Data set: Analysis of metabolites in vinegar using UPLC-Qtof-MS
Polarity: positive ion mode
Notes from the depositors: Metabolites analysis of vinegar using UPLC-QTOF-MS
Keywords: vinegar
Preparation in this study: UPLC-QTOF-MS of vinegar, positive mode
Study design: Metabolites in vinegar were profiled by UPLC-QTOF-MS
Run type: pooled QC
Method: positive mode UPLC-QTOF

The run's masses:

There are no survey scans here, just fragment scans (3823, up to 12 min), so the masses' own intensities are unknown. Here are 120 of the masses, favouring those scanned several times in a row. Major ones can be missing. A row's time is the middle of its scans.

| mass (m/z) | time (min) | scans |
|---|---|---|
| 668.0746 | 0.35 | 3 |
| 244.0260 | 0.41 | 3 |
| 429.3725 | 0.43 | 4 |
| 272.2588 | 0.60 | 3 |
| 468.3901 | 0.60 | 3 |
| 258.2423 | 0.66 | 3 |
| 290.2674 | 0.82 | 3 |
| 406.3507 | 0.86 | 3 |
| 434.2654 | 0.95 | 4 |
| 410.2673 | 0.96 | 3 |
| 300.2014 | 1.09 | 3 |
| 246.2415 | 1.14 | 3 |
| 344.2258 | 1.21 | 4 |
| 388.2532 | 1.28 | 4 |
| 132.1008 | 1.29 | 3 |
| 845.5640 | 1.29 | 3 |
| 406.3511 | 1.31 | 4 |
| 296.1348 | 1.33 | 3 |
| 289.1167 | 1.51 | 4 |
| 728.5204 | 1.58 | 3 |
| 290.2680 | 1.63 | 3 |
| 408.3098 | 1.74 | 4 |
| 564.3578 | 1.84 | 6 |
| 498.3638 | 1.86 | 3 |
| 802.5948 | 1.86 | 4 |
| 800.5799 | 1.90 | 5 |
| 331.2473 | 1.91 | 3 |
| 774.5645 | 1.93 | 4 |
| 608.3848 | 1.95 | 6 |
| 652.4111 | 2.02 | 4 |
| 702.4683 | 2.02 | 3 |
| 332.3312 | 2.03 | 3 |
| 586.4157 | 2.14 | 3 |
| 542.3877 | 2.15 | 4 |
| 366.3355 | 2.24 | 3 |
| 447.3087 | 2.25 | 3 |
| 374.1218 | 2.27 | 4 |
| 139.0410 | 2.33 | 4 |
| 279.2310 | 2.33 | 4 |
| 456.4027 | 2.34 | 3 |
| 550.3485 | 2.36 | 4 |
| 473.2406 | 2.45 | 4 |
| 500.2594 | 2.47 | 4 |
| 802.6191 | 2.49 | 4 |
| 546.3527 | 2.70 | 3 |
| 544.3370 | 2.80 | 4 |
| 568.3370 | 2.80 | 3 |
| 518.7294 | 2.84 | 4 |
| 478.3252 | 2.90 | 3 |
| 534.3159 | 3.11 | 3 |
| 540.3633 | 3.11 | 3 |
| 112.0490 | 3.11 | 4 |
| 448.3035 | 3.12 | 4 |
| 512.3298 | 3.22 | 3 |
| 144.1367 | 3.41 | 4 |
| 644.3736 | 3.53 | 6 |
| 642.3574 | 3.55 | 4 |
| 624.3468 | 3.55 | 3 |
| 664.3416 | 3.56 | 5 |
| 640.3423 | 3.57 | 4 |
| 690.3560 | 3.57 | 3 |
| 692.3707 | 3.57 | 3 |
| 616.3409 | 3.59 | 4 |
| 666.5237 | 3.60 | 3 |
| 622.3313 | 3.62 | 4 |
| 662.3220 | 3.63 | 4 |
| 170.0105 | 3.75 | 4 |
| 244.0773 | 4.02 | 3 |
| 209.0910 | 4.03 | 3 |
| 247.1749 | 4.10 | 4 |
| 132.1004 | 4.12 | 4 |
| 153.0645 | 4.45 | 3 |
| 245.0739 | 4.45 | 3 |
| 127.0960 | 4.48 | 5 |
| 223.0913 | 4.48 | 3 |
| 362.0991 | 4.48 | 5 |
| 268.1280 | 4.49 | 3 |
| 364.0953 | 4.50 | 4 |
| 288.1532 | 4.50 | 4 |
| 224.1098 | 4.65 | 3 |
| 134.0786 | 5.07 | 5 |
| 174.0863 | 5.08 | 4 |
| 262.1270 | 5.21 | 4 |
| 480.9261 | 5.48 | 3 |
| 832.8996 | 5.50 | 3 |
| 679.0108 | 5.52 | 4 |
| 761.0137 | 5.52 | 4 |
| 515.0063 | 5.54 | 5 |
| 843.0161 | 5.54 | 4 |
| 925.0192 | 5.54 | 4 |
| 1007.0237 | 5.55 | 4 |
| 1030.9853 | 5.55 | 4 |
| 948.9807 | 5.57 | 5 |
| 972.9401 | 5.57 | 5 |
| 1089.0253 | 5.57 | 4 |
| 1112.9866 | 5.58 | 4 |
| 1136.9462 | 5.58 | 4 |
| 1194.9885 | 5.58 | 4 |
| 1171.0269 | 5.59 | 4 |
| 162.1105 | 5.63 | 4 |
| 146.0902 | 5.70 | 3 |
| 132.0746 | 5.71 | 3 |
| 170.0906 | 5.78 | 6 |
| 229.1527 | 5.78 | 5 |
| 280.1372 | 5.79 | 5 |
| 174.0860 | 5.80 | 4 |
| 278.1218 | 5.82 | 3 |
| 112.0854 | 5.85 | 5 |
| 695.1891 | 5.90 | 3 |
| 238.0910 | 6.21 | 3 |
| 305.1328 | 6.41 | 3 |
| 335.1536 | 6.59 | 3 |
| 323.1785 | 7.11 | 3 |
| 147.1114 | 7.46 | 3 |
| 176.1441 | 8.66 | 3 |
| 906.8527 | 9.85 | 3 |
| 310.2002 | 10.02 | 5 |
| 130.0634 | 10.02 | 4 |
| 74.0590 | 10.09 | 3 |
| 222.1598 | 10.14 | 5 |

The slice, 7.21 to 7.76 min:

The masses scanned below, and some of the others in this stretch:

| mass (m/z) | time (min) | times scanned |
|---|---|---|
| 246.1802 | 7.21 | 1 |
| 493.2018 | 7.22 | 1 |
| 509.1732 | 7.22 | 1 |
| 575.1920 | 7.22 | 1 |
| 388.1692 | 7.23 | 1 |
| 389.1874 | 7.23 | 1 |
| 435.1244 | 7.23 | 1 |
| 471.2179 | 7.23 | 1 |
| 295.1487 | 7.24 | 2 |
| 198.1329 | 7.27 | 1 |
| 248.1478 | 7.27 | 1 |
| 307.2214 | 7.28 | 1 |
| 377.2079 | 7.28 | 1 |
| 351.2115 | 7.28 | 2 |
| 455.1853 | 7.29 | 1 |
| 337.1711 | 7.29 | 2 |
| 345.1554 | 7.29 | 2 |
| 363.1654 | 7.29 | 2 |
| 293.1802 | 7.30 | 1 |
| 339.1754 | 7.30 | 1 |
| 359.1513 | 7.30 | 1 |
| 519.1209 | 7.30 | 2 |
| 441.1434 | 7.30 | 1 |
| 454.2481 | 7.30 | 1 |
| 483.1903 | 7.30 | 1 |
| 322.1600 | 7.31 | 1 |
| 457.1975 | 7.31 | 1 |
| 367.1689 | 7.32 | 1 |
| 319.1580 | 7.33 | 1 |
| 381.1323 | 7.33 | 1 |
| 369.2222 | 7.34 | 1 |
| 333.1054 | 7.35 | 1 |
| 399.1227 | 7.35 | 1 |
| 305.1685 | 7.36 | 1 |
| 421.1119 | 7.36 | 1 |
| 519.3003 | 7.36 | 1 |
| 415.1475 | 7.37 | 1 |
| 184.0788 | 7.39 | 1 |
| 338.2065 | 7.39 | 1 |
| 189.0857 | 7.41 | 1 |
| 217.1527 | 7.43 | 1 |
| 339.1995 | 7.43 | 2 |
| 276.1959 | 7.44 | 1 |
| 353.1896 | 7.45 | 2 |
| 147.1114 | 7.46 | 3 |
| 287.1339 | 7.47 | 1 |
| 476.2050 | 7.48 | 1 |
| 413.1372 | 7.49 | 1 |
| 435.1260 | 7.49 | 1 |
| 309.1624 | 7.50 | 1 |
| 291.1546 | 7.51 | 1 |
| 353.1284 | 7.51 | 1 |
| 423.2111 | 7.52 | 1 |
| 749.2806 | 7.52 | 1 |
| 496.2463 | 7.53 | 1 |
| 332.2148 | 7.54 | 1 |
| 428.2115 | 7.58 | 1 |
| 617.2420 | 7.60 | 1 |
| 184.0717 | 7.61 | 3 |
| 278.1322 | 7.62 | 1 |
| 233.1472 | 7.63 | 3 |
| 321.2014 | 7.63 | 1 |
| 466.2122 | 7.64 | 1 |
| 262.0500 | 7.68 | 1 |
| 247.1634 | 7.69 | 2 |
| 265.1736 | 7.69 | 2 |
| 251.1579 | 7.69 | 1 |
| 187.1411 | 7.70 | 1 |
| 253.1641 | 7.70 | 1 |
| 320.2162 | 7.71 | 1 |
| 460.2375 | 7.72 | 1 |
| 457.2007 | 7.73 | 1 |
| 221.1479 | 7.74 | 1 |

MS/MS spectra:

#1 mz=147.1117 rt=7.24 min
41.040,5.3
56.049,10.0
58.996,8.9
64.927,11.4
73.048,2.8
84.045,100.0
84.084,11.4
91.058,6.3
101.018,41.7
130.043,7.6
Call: Small ions: 56.049 C3H6N+.

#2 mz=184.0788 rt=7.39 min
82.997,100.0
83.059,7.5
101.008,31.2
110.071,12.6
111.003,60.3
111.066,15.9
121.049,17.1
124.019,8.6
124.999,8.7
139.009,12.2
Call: No annotation.

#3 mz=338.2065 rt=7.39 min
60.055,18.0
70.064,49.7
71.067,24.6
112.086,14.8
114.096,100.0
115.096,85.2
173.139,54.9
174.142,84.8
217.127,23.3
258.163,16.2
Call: Small ions: 70.064 C4H8N+. Commonly read as 70.064 (proline immonium), though other structures fit.

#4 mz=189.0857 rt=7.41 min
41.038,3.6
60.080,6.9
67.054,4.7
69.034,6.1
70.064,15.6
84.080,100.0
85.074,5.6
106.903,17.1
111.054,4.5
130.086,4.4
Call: Ion formula probably C7H13N2O4+.
Fragment ions:
60.080 = C3H10N+
67.054 = C5H7+
69.034 = C4H5O+
70.064 = C4H8N+
84.080 = C5H10N+
85.074 = C4H9N2+
111.054 = C5H7N2O+ (loss of C2H6O3)
130.086 = C6H12NO2+ (loss of CHNO2)

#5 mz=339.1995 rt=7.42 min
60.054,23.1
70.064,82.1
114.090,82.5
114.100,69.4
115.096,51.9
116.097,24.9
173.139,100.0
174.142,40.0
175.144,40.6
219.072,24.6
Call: Small ions: 114.100 C5H12N3+, 70.064 C4H8N+. Commonly read as 70.064 (proline immonium), though other structures fit. Candidate ion formulas, none certain: C16H27N4O4+ 0.26.

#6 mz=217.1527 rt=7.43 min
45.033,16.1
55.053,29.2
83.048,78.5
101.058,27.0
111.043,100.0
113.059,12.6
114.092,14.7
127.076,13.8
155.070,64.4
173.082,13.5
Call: Small ions: 55.053 C4H7+, 45.033 C2H5O+. Candidate ion formulas, none certain: C10H21N2O3+ 0.34.

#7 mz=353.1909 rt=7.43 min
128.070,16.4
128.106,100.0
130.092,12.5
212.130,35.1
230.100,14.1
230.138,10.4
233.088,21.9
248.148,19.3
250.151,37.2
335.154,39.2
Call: No annotation.

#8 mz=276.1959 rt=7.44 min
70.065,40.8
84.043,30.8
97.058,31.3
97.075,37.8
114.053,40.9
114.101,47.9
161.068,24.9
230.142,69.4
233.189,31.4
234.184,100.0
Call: Neutral losses: C2H2O to 234.184, HNCO to 233.189. Small ions: 70.065 C4H8N+. Commonly read as 70.065 (proline immonium), though other structures fit.

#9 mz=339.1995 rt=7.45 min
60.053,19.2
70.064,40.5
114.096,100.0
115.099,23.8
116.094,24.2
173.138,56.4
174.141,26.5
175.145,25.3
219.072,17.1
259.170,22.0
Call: Small ions: 70.064 C4H8N+. Commonly read as 70.064 (proline immonium), though other structures fit.

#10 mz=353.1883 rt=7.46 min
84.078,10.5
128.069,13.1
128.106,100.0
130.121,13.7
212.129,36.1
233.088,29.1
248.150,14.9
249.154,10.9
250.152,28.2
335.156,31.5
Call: Small ions: 84.078 C5H10N+. Candidate ion formulas, none certain: C14H29N2O8+ 0.10.

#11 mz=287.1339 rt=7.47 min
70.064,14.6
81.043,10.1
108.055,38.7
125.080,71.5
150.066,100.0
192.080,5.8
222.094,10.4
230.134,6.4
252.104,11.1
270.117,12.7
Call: Small ions: 70.064 C4H8N+. Candidate ion formulas, none certain: C11H19N4O5+ 0.08.

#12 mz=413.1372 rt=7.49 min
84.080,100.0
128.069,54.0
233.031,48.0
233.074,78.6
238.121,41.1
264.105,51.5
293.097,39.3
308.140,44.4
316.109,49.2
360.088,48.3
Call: Neutral losses: C6H12O6 to 233.074. Small ions: 84.080 C5H10N+. Commonly read as 84.080 (lysine or pipecolate immonium), though other structures fit.

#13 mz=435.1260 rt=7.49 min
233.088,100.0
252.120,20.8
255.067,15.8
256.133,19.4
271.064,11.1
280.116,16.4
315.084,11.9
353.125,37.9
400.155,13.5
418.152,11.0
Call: Neutral losses: C6H12O6 to 255.067.

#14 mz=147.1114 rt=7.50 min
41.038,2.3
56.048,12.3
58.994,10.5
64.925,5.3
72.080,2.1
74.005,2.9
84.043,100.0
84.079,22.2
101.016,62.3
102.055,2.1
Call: Composition C6H15N2O2+; not identified further.
Fragment ions:
56.048 = C3H6N+ (loss of C3H9NO2)
84.043 = C4H6NO+
84.079 = C5H10N+ (loss of CH5NO2)

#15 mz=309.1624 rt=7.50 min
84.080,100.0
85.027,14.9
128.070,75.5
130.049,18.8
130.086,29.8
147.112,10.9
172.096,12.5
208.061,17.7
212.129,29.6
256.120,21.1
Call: [M+H]+ of C12H24N2O7; best candidate, uncertain: fructosyl-lysine, NC(CCCCNCC(=O)C(O)C(O)C(O)CO)C(=O)O. Class: Carboxylic acids and derivatives.
Candidates for C12H24N2O7 [M+H]+, with the chance of each:
fructosyl-lysine, NC(CCCCNCC(=O)C(O)C(O)C(O)CO)C(=O)O: 51%
NC(CCCCNC(C=O)C(O)C(O)C(O)CO)C(=O)O: 9%
NC(CCCCNC1OC(CO)C(O)C(O)C1O)C(=O)O: 7%
NC(CCCCNC1(CO)OC(CO)C(O)C1O)C(=O)O: 3%
Glucoselysine, NC(CCCCNC1C(O)OC(CO)C(O)C1O)C(=O)O: 3%
something else: 27%
Fragment ions:
84.080 = C5H10N+
85.027 = C4H5O2+
128.070 = C6H10NO2+
130.049 = C5H8NO3+
130.086 = C6H12NO2+
147.112 = C6H15N2O2+
172.096 = C8H14NO3+
212.129 = C11H18NO3+

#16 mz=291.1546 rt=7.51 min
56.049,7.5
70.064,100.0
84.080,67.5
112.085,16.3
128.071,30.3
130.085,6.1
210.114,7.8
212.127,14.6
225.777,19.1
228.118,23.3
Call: Ion formula probably C12H23N2O6+. Another ion of the same compound would help confirm this.
Fragment ions:
56.049 = C3H6N+
70.064 = C4H8N+
84.080 = C5H10N+
128.071 = C6H10NO2+
130.085 = C6H12NO2+
212.127 = C11H18NO3+ (loss of CH5NO3)

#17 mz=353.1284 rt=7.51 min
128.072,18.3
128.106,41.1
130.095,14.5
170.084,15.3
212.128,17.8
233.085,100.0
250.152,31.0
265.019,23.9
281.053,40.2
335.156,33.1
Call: Comes out with scan 15, and together they fit one molecule, C12H24N2O7, as [M+H]+ there and [M+2Na-H]+ here. Without that clue: Small ions: 130.095 C5H12N3O+.

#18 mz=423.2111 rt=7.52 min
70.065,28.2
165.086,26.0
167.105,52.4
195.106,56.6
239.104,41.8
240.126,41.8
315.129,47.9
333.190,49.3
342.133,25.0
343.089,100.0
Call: Small ions: 70.065 C4H8N+. Commonly read as 70.065 (proline immonium), though other structures fit.

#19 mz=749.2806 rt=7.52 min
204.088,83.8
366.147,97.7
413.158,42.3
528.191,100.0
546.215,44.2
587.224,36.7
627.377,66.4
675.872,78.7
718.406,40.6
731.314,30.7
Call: Neutral losses: C6H10O5 to 587.224.

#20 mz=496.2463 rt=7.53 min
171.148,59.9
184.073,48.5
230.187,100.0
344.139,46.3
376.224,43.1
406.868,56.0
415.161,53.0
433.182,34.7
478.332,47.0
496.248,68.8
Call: No confident match or formula.

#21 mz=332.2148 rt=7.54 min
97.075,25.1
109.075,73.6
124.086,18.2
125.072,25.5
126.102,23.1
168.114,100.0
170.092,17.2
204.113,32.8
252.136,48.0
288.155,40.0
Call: Small ions: 125.072 C6H9N2O+. Candidate ion formulas, none certain: C15H30N3O5+ 0.25.

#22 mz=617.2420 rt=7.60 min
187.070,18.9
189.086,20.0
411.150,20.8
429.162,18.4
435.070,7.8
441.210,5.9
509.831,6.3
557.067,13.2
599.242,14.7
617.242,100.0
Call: Neutral losses: C6H8O6 to 441.210.

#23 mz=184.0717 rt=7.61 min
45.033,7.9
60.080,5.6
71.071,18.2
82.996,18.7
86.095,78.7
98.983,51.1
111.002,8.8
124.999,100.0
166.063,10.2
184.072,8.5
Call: Composition C5H15NO4P+; not identified further.
Fragment ions:
45.033 = C2H5O+
60.080 = C3H10N+
86.095 = C5H12N+ (loss of H3PO4)
98.983 = H4O4P+ (loss of C5H11N)
124.999 = C2H6O4P+ (loss of C3H9N)
166.063 = C5H13NO3P+ (loss of H2O)
184.072 = C5H15NO4P+ (precursor)

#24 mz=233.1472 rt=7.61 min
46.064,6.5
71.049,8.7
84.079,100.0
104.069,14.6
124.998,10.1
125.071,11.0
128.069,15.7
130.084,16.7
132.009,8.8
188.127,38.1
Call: Likely formula C10H20N2O4 ([M+H]+, ion C10H21N2O4+). Class: Carboxylic acids and derivatives.
Fragment ions:
46.064 = C2H8N+
71.049 = C4H7O+
84.079 = C5H10N+
104.069 = C4H10NO2+
125.071 = C6H9N2O+
128.069 = C6H10NO2+
130.084 = C6H12NO2+
188.127 = C9H18NO3+ (loss of CH3NO)

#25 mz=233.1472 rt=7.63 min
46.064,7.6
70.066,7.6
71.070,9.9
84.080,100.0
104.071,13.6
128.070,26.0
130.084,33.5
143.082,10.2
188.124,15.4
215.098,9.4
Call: Likely formula C10H20N2O4 ([M+H]+, ion C10H21N2O4+). Class: Carboxylic acids and derivatives.
Fragment ions:
46.064 = C2H8N+
70.066 = C4H8N+
84.080 = C5H10N+
104.071 = C4H10NO2+
128.070 = C6H10NO2+
130.084 = C6H12NO2+
143.082 = C6H11N2O2+ (loss of C4H10O2)

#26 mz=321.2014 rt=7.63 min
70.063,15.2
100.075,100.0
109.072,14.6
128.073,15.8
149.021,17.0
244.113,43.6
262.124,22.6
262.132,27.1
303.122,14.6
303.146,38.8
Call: Small ions: 70.063 C4H8N+. Commonly read as 70.063 (proline immonium), though other structures fit.

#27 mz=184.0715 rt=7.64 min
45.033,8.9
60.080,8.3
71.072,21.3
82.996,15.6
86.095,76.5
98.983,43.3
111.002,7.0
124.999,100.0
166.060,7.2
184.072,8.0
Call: Composition C5H15NO4P+; not identified further.
Fragment ions:
45.033 = C2H5O+
60.080 = C3H10N+
86.095 = C5H12N+ (loss of H3PO4)
98.983 = H4O4P+ (loss of C5H11N)
124.999 = C2H6O4P+ (loss of C3H9N)
166.060 = C5H13NO3P+ (loss of H2O)
184.072 = C5H15NO4P+ (precursor)

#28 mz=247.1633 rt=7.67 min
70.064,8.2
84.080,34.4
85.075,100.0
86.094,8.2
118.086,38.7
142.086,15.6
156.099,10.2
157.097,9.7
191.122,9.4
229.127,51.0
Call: Neutral losses: C3H9NO2 to 156.099. Small ions: 118.086 C5H12NO2+, 86.094 C5H12N+, 85.075 C4H9N2+, 84.080 C5H10N+, 70.064 C4H8N+. Commonly read as 84.080 (lysine or pipecolate immonium), though other structures fit. Candidate ion formulas, none certain: C11H23N2O4+ 0.32.

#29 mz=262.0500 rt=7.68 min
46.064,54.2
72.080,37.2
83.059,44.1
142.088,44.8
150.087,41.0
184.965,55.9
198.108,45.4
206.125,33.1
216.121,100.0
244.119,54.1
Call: Small ions: 72.080 C4H10N+, 46.064 C2H8N+.

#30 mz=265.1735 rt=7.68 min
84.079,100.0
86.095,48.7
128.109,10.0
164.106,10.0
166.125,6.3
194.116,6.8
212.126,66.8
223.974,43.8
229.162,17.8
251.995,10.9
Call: Small ions: 86.095 C5H12N+, 84.079 C5H10N+. Commonly read as 86.095 (leucine or isoleucine immonium), 84.079 (lysine or pipecolate immonium), though other structures fit. Candidate ion formulas, none certain: C11H25N2O5+ 0.12.

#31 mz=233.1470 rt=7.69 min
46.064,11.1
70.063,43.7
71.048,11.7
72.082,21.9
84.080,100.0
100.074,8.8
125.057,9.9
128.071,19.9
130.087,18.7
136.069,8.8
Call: Likely formula C10H20N2O4 ([M+H]+, ion C10H21N2O4+). Class: Carboxylic acids and derivatives.
Fragment ions:
46.064 = C2H8N+
70.063 = C4H8N+
71.048 = C4H7O+
72.082 = C4H10N+
84.080 = C5H10N+
100.074 = C5H10NO+
128.071 = C6H10NO2+
130.087 = C6H12NO2+

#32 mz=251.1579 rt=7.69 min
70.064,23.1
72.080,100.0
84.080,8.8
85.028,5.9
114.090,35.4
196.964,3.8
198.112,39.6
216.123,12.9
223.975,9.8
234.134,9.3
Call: Likely formula C10H22N2O5 ([M+H]+, ion C10H23N2O5+). Class: Organooxygen compounds.
Candidates for C10H22N2O5 [M+H]+, with the chance of each:
NCCCCNCC(=O)C(O)C(O)C(O)CO (in silico): 5%
NCCCCNC1C(O)OC(CO)C(O)C1O (in silico): 4%
NCCCCNCC1(O)OC(CO)C(O)C1O (in silico): 4%
NCCCCNC(C=O)C(O)C(O)C(O)CO (in silico): 3%
something else: 84%
Fragment ions:
70.064 = C4H8N+
72.080 = C4H10N+
84.080 = C5H10N+
85.028 = C4H5O2+
114.090 = C6H12NO+
198.112 = C10H16NO3+ (loss of 2 H2O + NH3)
216.123 = C10H18NO4+ (loss of H2O + NH3)
234.134 = C10H20NO5+ (loss of NH3)

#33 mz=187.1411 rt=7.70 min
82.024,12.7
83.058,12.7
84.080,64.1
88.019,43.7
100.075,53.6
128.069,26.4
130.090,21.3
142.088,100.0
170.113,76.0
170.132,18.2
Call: Ion formula probably C9H19N2O2+.

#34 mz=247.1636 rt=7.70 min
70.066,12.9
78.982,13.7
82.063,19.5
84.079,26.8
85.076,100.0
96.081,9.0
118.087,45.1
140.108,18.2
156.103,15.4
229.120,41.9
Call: Neutral losses: C3H9NO2 to 156.103. Small ions: 156.103 C8H14NO2+, 118.087 C5H12NO2+, 96.081 C6H10N+, 85.076 C4H9N2+, 84.079 C5H10N+, 70.066 C4H8N+. Commonly read as 84.079 (lysine or pipecolate immonium), though other structures fit.

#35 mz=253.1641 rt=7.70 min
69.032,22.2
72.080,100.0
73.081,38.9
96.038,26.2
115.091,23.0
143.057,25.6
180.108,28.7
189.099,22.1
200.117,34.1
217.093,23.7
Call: Ion formula probably C10H23N2O5+. The selected precursor is its M+2 isotope peak.

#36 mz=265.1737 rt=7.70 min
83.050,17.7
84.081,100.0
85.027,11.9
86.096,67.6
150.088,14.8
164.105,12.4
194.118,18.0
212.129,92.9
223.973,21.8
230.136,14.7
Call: Neutral losses: H2O + NH3 to 230.136. Small ions: 86.096 C5H12N+, 84.081 C5H10N+. Commonly read as 86.096 (leucine or isoleucine immonium), 84.081 (lysine or pipecolate immonium), though other structures fit.

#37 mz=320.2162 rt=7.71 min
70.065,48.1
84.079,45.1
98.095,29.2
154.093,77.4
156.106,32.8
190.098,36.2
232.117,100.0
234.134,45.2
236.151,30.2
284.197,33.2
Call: Neutral losses: 2 H2O to 284.197. Small ions: 98.095 C6H12N+, 84.079 C5H10N+, 70.065 C4H8N+. Commonly read as 84.079 (lysine or pipecolate immonium), 70.065 (proline immonium), though other structures fit.

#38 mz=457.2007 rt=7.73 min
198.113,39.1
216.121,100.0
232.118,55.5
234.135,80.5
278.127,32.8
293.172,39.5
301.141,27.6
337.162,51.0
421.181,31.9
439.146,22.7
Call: Neutral losses: 2 H2O to 421.181.

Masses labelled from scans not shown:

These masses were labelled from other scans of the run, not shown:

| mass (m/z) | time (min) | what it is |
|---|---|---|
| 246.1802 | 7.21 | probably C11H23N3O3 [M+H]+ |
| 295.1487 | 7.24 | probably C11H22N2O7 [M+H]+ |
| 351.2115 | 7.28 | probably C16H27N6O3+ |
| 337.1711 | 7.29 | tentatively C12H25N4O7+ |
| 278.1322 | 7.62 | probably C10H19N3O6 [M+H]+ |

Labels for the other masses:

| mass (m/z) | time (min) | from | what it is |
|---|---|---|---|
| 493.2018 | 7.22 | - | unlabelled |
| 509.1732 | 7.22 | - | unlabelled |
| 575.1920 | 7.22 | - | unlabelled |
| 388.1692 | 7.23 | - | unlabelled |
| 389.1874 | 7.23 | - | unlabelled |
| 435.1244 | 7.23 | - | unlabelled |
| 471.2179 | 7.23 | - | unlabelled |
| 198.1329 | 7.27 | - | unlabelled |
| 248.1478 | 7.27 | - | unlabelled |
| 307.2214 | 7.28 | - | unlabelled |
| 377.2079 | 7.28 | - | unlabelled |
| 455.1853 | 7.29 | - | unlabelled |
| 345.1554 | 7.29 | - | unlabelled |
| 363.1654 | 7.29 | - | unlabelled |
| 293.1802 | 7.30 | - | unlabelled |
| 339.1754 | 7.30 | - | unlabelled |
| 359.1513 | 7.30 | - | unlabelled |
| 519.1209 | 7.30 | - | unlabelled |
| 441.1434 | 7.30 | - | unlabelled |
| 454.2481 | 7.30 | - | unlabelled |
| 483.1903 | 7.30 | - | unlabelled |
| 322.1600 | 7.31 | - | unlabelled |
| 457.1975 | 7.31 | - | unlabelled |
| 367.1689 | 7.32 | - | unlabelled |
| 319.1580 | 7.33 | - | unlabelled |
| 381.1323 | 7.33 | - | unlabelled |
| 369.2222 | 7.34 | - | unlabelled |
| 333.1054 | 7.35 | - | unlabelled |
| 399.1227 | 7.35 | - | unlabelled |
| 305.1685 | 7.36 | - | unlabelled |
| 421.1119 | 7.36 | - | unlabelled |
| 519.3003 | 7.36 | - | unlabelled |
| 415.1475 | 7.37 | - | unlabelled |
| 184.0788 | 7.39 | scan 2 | unlabelled |
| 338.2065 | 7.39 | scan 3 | unlabelled |
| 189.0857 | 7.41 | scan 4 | tentatively C7H13N2O4+ |
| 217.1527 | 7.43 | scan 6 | unlabelled |
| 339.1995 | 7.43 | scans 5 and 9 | unlabelled |
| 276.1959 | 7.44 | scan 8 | unlabelled |
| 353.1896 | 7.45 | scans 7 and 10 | unlabelled |
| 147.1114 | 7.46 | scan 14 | C6H15N2O2+ |
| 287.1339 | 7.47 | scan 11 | unlabelled |
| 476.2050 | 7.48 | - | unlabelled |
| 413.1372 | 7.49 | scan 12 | unlabelled |
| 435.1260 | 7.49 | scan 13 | unlabelled |
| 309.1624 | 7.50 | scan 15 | tentatively fructosyl-lysine, C12H24N2O7 [M+H]+ |
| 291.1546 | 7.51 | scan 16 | tentatively C12H23N2O6+ |
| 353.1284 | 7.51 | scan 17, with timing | probably [M+2Na-H]+ of the molecule that gives 309.1624 (tentatively fructosyl-lysine) |
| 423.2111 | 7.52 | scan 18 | unlabelled |
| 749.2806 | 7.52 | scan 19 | unlabelled |
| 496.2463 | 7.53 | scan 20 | unlabelled |
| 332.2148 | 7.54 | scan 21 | unlabelled |
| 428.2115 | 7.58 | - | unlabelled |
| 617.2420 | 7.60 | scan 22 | unlabelled |
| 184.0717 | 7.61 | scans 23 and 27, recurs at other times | C5H15NO4P+ (perhaps background, or a peak's tail) |
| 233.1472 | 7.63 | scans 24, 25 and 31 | probably C10H20N2O4 [M+H]+ |
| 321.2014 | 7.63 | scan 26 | unlabelled |
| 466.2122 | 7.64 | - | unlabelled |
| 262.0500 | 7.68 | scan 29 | unlabelled |
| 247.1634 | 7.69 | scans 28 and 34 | unlabelled |
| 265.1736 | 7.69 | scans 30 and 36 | unlabelled |
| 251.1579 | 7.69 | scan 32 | probably C10H22N2O5 [M+H]+ |
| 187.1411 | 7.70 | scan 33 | tentatively C9H19N2O2+ |
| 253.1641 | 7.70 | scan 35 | perhaps an isotope peak of C10H23N2O5+ |
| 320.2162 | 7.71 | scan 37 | unlabelled |
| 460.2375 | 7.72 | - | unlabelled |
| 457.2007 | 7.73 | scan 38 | unlabelled |
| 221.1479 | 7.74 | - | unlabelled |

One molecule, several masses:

- At 7.50 min, 2 masses probably come from one molecule, tentatively fructosyl-lysine (C12H24N2O7): 309.1624 [M+H]+ and 353.1284 [M+2Na-H]+.